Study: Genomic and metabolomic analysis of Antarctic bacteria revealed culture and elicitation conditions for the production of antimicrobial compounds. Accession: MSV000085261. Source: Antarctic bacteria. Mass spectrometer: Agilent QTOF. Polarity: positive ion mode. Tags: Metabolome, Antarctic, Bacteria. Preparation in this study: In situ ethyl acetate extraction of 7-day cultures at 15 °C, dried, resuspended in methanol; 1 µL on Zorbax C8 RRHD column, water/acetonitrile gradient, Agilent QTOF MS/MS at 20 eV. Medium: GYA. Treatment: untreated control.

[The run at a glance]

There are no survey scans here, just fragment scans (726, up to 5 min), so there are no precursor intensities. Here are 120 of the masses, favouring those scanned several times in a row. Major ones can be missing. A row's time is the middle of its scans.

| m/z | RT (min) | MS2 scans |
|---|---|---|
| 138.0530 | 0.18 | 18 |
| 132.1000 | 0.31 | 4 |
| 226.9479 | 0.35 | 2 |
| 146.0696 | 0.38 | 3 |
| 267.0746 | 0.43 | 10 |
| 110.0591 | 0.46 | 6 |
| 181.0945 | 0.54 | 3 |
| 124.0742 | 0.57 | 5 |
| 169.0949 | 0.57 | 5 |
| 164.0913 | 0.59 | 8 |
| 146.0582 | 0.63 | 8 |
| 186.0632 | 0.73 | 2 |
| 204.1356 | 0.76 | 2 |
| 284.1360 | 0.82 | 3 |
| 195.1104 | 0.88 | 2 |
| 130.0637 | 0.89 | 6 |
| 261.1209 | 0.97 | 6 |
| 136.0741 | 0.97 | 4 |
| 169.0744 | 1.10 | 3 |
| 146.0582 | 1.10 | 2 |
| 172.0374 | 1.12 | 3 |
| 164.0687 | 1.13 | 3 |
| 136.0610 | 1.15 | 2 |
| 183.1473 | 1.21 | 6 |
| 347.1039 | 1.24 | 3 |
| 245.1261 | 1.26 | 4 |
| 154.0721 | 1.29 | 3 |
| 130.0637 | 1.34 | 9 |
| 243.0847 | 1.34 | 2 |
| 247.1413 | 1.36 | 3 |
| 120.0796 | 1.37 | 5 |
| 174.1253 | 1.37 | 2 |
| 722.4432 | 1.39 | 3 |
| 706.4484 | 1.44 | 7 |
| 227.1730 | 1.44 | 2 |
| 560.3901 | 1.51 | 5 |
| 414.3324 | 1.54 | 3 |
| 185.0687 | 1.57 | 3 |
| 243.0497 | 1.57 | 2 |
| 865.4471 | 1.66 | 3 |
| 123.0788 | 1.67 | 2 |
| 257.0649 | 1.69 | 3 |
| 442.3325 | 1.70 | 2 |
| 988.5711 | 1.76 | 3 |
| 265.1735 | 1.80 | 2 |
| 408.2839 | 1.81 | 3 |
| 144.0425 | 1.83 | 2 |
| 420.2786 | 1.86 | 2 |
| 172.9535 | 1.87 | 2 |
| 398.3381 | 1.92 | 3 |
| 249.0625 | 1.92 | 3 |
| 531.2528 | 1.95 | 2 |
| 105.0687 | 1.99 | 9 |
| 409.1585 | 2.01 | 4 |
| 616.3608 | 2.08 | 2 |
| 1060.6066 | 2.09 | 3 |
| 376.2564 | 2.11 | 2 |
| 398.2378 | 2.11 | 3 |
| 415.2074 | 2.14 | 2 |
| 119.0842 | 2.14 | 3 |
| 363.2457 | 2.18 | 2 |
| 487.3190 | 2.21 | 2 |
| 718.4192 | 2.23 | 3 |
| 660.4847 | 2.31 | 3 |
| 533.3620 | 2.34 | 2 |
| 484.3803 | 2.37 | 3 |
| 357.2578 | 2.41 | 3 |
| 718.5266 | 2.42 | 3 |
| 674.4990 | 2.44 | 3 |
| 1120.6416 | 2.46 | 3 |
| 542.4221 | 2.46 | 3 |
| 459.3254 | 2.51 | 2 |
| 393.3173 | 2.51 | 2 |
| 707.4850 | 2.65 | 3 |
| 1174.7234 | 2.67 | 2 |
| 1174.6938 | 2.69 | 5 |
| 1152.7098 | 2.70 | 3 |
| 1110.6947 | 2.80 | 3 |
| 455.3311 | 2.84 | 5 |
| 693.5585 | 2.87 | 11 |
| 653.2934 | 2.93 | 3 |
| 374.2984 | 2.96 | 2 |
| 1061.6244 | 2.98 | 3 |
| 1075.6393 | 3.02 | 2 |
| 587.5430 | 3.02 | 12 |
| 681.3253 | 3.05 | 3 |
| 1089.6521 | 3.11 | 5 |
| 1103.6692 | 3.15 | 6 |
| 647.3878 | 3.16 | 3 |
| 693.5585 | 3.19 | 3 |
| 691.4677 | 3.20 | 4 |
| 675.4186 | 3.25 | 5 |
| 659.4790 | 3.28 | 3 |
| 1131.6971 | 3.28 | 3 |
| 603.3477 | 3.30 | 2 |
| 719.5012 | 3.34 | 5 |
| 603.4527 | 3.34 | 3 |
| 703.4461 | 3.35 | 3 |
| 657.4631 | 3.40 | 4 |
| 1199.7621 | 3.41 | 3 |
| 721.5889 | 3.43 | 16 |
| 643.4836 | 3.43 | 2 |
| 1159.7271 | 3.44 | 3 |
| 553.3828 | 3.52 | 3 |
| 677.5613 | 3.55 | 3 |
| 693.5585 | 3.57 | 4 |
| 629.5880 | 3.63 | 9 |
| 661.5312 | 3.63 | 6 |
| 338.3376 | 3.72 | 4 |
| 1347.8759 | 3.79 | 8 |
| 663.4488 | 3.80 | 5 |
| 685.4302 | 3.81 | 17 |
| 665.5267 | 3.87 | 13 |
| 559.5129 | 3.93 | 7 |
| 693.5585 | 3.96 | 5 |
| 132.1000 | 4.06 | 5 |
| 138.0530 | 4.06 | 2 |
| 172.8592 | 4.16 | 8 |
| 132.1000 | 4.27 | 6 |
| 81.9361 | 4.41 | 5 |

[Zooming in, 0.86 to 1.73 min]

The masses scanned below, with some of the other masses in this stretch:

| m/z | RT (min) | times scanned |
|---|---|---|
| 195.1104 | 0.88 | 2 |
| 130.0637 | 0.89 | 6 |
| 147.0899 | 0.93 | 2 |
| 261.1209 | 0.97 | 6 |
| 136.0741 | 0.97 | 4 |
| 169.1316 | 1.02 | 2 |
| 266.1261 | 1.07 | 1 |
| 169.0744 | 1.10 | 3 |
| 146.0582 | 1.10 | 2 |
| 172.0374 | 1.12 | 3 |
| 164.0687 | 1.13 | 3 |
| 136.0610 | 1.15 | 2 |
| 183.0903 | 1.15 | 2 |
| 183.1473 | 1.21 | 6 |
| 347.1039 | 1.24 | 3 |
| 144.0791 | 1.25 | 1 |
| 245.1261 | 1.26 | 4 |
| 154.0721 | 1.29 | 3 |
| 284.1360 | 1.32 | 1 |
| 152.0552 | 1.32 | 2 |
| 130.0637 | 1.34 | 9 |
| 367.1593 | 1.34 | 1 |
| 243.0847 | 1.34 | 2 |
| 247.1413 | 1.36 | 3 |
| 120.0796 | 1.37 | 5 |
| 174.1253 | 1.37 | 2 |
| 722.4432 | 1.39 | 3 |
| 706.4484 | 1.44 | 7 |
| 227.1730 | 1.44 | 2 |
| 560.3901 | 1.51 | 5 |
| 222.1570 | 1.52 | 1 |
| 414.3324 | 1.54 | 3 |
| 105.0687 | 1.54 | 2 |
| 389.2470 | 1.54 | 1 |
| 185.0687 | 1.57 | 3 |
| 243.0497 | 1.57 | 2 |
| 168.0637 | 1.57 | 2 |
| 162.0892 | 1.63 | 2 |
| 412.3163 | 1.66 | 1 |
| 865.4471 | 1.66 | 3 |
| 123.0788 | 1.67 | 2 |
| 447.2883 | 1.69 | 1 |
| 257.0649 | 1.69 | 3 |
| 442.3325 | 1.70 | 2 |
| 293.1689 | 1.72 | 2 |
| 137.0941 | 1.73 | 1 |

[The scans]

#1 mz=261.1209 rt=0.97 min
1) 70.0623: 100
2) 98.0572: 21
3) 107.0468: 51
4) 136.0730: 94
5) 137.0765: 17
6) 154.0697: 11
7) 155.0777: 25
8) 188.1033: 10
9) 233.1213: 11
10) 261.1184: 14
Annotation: Composition C14H17N2O3+; not identified further. This scan alone may not settle the call. Much of the strong signal is not assigned to this ion.

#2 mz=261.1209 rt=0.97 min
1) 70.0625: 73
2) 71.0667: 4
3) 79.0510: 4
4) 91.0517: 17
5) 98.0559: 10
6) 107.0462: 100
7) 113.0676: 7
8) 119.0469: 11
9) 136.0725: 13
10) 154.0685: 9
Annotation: Composition C14H17N2O3+; not identified further. This scan alone may not settle the call.

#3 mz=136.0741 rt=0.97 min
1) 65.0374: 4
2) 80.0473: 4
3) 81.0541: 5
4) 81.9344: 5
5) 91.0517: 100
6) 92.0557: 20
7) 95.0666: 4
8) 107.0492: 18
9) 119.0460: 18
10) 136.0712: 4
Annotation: Composition C8H10NO+; not identified further. This scan alone may not settle the call. Much of the strong signal is not assigned to this ion.

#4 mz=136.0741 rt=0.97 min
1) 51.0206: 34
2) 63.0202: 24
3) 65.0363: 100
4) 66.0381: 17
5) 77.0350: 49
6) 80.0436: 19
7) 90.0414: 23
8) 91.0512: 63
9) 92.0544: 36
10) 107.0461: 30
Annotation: Composition C8H10NO+; not identified further. This scan alone may not settle the call. Much of the strong signal is not assigned to this ion.

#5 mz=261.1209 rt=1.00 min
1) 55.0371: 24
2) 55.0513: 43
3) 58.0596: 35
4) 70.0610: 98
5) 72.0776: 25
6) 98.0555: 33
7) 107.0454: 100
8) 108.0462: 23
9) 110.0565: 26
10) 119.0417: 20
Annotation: Composition C14H17N2O3+; not identified further. This scan alone may not settle the call. Much of the strong signal is not assigned to this ion.

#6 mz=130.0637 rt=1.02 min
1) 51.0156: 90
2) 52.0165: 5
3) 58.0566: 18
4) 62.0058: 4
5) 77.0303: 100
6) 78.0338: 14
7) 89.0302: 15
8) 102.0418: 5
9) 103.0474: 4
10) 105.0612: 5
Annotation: Composition C9H8N+; not identified further. This scan alone may not settle the call. Much of the strong signal is not assigned to this ion.

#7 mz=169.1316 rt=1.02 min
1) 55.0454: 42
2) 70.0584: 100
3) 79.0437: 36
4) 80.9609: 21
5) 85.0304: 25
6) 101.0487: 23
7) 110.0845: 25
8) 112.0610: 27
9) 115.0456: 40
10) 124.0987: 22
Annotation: Ion formula probably C9H17N2O+. This scan alone may not settle the call. Much of the strong signal is not assigned to this ion.

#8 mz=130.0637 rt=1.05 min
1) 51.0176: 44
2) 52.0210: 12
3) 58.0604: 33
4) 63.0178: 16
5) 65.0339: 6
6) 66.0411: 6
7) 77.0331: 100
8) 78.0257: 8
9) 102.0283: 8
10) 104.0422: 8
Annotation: Composition C9H8N+; not identified further. This scan alone may not settle the call. Much of the strong signal is not assigned to this ion.

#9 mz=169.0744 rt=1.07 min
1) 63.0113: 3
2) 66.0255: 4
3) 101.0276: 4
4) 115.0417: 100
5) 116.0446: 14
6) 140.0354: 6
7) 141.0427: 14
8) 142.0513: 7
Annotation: Ion C11H9N2+, likely [M+H]+ of C11H8N2; structure open. (p = 0.97).
Chance of each structure for C11H8N2 [M+H]+:
- Norharman, c1ccc2c(c1)[nH]c1cnccc12, p=0.38
- 5-Carboline, c1ccc2c(c1)[nH]c1ccncc12, p=0.05
- Carboline, c1ccc2c(c1)[nH]c1ncccc12, p=0.04
- N#CC1C2=CC=NC2=CC2=CCC21, p=0.03
- none of these, p=0.50
Assigned peaks:
- 141.0427 C9H5N2+ (C2H4 lost)

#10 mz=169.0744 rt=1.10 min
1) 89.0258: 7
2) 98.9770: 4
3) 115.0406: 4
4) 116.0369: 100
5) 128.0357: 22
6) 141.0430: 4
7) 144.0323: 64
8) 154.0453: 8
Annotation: Ion C11H9N2+, likely [M+H]+ of C11H8N2; structure open. This scan alone may not settle the call. (p = 0.91).
Chance of each structure for C11H8N2 [M+H]+:
- Norharman, c1ccc2c(c1)[nH]c1cnccc12, p=0.35
- 5-Carboline, c1ccc2c(c1)[nH]c1ccncc12, p=0.04
- Carboline, c1ccc2c(c1)[nH]c1ncccc12, p=0.04
- N#CC1C2=CC=NC2=CC2=CCC21, p=0.03
- none of these, p=0.54
Assigned peaks:
- 141.0430 C9H5N2+ (C2H4 lost)

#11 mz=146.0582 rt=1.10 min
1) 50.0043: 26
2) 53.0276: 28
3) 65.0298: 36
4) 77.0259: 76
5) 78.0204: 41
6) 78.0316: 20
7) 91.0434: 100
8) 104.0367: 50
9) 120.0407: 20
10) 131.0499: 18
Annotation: Ion formula probably C9H8NO+. This scan alone may not settle the call. Much of the strong signal is not assigned to this ion.

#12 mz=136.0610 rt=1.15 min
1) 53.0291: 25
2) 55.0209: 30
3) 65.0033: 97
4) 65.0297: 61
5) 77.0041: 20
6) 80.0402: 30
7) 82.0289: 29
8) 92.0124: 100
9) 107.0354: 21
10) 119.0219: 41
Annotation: Ion formula probably C5H6N5+. This scan alone may not settle the call. Much of the strong signal is not assigned to this ion.

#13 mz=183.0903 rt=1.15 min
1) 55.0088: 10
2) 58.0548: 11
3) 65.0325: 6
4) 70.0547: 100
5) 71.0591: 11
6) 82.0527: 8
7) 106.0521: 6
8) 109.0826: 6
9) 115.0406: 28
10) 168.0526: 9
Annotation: Composition C12H11N2+; not identified further. This scan alone may not settle the call. Much of the strong signal is not assigned to this ion.

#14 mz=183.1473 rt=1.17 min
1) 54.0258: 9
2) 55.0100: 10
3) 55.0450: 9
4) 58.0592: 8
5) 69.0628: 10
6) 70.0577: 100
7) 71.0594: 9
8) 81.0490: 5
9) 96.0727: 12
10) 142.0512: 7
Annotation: Composition C10H19N2O+; not identified further. This scan alone may not settle the call. Much of the strong signal is not assigned to this ion.

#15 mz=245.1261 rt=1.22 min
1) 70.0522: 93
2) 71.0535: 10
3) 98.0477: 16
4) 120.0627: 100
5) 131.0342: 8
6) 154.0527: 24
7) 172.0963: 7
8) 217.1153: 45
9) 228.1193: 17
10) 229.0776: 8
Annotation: Composition C14H17N2O2+; not identified further. This scan alone may not settle the call.

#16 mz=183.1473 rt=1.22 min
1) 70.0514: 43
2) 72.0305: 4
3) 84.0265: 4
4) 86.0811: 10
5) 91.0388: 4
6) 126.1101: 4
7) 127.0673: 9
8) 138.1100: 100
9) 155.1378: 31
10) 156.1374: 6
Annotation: Ion formula probably C10H19N2O+. This scan alone may not settle the call. Much of the strong signal is not assigned to this ion.

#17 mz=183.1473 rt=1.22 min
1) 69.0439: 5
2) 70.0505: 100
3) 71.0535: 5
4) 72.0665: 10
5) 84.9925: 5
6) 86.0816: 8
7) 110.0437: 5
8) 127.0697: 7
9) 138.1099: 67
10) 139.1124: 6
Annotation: Composition C10H19N2O+; not identified further. This scan alone may not settle the call. Much of the strong signal is not assigned to this ion.

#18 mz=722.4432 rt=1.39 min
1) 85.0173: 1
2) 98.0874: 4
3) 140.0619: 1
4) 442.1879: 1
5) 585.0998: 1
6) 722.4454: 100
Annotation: Ion formula probably C39H64NO11+. This scan alone may not settle the call.

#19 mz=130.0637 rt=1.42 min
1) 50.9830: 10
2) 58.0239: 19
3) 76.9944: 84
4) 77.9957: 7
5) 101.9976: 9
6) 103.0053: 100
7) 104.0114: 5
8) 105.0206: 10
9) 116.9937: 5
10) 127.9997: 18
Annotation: Ion formula probably C9H8N+. This scan alone may not settle the call.

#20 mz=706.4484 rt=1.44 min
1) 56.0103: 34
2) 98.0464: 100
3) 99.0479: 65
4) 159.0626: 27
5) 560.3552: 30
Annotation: Ion formula probably C39H64NO10+. This scan alone may not settle the call.

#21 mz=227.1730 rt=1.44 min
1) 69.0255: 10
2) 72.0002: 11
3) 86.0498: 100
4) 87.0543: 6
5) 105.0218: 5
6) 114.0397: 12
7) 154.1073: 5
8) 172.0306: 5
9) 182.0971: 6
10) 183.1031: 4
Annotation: Ion formula probably C12H23N2O2+. This scan alone may not settle the call. Much of the strong signal is not assigned to this ion.

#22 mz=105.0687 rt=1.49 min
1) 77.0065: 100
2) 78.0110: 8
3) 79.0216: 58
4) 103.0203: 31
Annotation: Composition C8H9+; not identified further. This scan alone may not settle the call. Much of the strong signal is not assigned to this ion.

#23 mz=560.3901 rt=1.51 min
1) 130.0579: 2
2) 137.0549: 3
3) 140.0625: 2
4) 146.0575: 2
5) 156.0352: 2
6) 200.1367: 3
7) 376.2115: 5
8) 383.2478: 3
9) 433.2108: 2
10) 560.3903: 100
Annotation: Ion formula probably C33H54NO6+. This scan alone may not settle the call.

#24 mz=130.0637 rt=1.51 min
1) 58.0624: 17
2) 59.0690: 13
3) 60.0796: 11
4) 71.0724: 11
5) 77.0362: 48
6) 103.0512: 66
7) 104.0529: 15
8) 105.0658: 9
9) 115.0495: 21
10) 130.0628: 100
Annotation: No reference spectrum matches. No confident formula.

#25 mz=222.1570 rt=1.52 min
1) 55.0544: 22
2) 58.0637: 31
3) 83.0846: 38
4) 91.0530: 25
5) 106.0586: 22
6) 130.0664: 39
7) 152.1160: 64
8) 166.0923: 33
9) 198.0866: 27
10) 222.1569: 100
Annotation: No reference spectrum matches. No confident formula. Low-mass fragments fit 83.0846 C6H11+, 58.0637 C3H8N+, 55.0544 C4H7+.

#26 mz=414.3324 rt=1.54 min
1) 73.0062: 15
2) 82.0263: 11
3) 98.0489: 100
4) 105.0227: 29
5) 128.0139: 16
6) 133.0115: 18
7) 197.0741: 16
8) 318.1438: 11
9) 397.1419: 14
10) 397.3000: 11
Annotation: Ion formula probably C27H44NO2+. This scan alone may not settle the call.

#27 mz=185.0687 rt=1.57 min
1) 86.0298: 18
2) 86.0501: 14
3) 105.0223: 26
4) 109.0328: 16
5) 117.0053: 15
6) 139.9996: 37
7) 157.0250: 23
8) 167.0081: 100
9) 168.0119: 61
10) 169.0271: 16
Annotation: Composition C11H9N2O+; not identified further. This scan alone may not settle the call. Much of the strong signal is not assigned to this ion.

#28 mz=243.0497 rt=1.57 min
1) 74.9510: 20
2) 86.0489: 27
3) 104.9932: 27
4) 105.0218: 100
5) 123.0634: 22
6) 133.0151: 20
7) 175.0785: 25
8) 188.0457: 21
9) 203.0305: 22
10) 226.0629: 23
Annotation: Composition C14H8N2NaO+; not identified further. This ion alone may not settle the call.

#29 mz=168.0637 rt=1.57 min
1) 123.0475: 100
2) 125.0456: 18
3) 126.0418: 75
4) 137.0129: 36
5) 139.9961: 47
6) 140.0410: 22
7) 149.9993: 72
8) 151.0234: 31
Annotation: Ion formula probably C8H10NO3+. This scan alone may not settle the call. Much of the strong signal is not assigned to this ion.

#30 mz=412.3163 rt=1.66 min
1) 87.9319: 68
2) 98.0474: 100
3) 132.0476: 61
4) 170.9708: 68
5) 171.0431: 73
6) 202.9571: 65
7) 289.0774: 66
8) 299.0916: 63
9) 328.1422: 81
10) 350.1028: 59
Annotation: Ion formula probably C27H42NO2+. This scan alone may not settle the call.

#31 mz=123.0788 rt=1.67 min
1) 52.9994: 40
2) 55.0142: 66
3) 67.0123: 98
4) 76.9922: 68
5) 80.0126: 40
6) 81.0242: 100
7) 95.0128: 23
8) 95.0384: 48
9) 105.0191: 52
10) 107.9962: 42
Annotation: Ion formula probably C8H11O+. This scan alone may not settle the call. Much of the strong signal is not assigned to this ion.

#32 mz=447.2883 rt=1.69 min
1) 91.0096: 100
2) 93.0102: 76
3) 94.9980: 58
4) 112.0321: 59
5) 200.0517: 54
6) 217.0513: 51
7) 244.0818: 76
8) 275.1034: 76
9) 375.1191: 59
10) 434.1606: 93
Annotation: Ion formula probably C21H44NaO8+. This ion alone may not settle the call.

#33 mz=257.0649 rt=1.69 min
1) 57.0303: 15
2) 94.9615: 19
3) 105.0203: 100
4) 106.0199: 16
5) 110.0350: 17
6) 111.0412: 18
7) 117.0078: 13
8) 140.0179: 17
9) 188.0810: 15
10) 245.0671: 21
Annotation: Ion formula probably C15H10N2NaO+. This ion alone may not settle the call.

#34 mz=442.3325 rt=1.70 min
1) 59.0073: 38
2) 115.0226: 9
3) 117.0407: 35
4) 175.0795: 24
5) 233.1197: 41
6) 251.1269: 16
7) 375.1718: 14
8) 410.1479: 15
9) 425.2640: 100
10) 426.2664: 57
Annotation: Ion formula probably C21H48NO8+. This scan alone may not settle the call. Much of the strong signal is not assigned to this ion.

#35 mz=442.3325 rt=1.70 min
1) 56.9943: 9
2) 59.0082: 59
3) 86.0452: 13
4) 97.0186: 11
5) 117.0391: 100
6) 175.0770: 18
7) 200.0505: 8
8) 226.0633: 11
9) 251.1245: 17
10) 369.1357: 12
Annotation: Ion formula probably C21H48NO8+. This scan alone may not settle the call.

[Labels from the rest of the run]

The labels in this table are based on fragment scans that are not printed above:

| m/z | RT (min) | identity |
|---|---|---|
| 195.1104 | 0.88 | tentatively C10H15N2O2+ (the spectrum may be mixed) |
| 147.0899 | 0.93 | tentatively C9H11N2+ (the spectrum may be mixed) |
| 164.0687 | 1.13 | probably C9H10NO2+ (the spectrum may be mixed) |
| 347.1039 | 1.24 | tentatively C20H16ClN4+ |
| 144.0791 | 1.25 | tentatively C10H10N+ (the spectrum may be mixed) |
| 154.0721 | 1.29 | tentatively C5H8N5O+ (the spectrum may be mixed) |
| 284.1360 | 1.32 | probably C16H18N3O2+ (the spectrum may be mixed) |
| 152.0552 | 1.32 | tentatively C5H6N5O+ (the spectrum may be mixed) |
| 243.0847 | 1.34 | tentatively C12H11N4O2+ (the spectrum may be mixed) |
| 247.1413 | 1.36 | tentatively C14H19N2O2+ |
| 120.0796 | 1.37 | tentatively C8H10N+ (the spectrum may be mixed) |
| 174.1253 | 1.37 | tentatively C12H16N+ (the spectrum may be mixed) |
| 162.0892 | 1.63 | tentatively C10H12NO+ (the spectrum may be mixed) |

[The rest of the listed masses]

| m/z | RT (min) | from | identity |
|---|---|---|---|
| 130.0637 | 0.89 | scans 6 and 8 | probably C9H8N+ (the spectrum may be mixed) |
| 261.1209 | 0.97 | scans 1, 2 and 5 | probably C14H17N2O3+ (the spectrum may be mixed) |
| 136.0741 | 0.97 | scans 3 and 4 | probably C8H10NO+ (the spectrum may be mixed) |
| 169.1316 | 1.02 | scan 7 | tentatively C9H17N2O+ (the spectrum may be mixed) |
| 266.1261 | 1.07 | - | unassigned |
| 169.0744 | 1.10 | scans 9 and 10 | probably C11H8N2 [M+H]+ |
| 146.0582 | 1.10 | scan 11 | tentatively C9H8NO+ (the spectrum may be mixed) |
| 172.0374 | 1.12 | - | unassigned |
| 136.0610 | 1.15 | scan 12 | tentatively C5H6N5+ (the spectrum may be mixed) |
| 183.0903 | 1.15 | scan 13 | probably C12H11N2+ (the spectrum may be mixed) |
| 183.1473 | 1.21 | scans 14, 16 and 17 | probably C10H19N2O+ (the spectrum may be mixed) |
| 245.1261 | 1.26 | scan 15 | probably C14H17N2O2+ |
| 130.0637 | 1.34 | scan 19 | tentatively C9H8N+ |
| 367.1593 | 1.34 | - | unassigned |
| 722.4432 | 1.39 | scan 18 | tentatively C39H64NO11+ |
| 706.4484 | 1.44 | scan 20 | tentatively C39H64NO10+ |
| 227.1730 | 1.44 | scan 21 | tentatively C12H23N2O2+ (the spectrum may be mixed) |
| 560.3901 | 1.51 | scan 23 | tentatively C33H54NO6+ |
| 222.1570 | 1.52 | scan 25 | unassigned |
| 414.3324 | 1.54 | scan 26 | tentatively C27H44NO2+ |
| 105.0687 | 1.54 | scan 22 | probably C8H9+ (the spectrum may be mixed) |
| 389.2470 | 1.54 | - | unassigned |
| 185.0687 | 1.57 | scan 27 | probably C11H9N2O+ (the spectrum may be mixed) |
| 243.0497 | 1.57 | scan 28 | probably C14H8N2NaO+ |
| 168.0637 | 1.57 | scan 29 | tentatively C8H10NO3+ (the spectrum may be mixed) |
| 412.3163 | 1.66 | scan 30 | tentatively C27H42NO2+ |
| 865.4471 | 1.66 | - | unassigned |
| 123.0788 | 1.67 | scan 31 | tentatively C8H11O+ (the spectrum may be mixed) |
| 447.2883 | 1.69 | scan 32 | tentatively C21H44NaO8+ |
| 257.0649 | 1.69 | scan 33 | tentatively C15H10N2NaO+ |
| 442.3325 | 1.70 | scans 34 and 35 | tentatively C21H48NO8+ (the spectrum may be mixed) |
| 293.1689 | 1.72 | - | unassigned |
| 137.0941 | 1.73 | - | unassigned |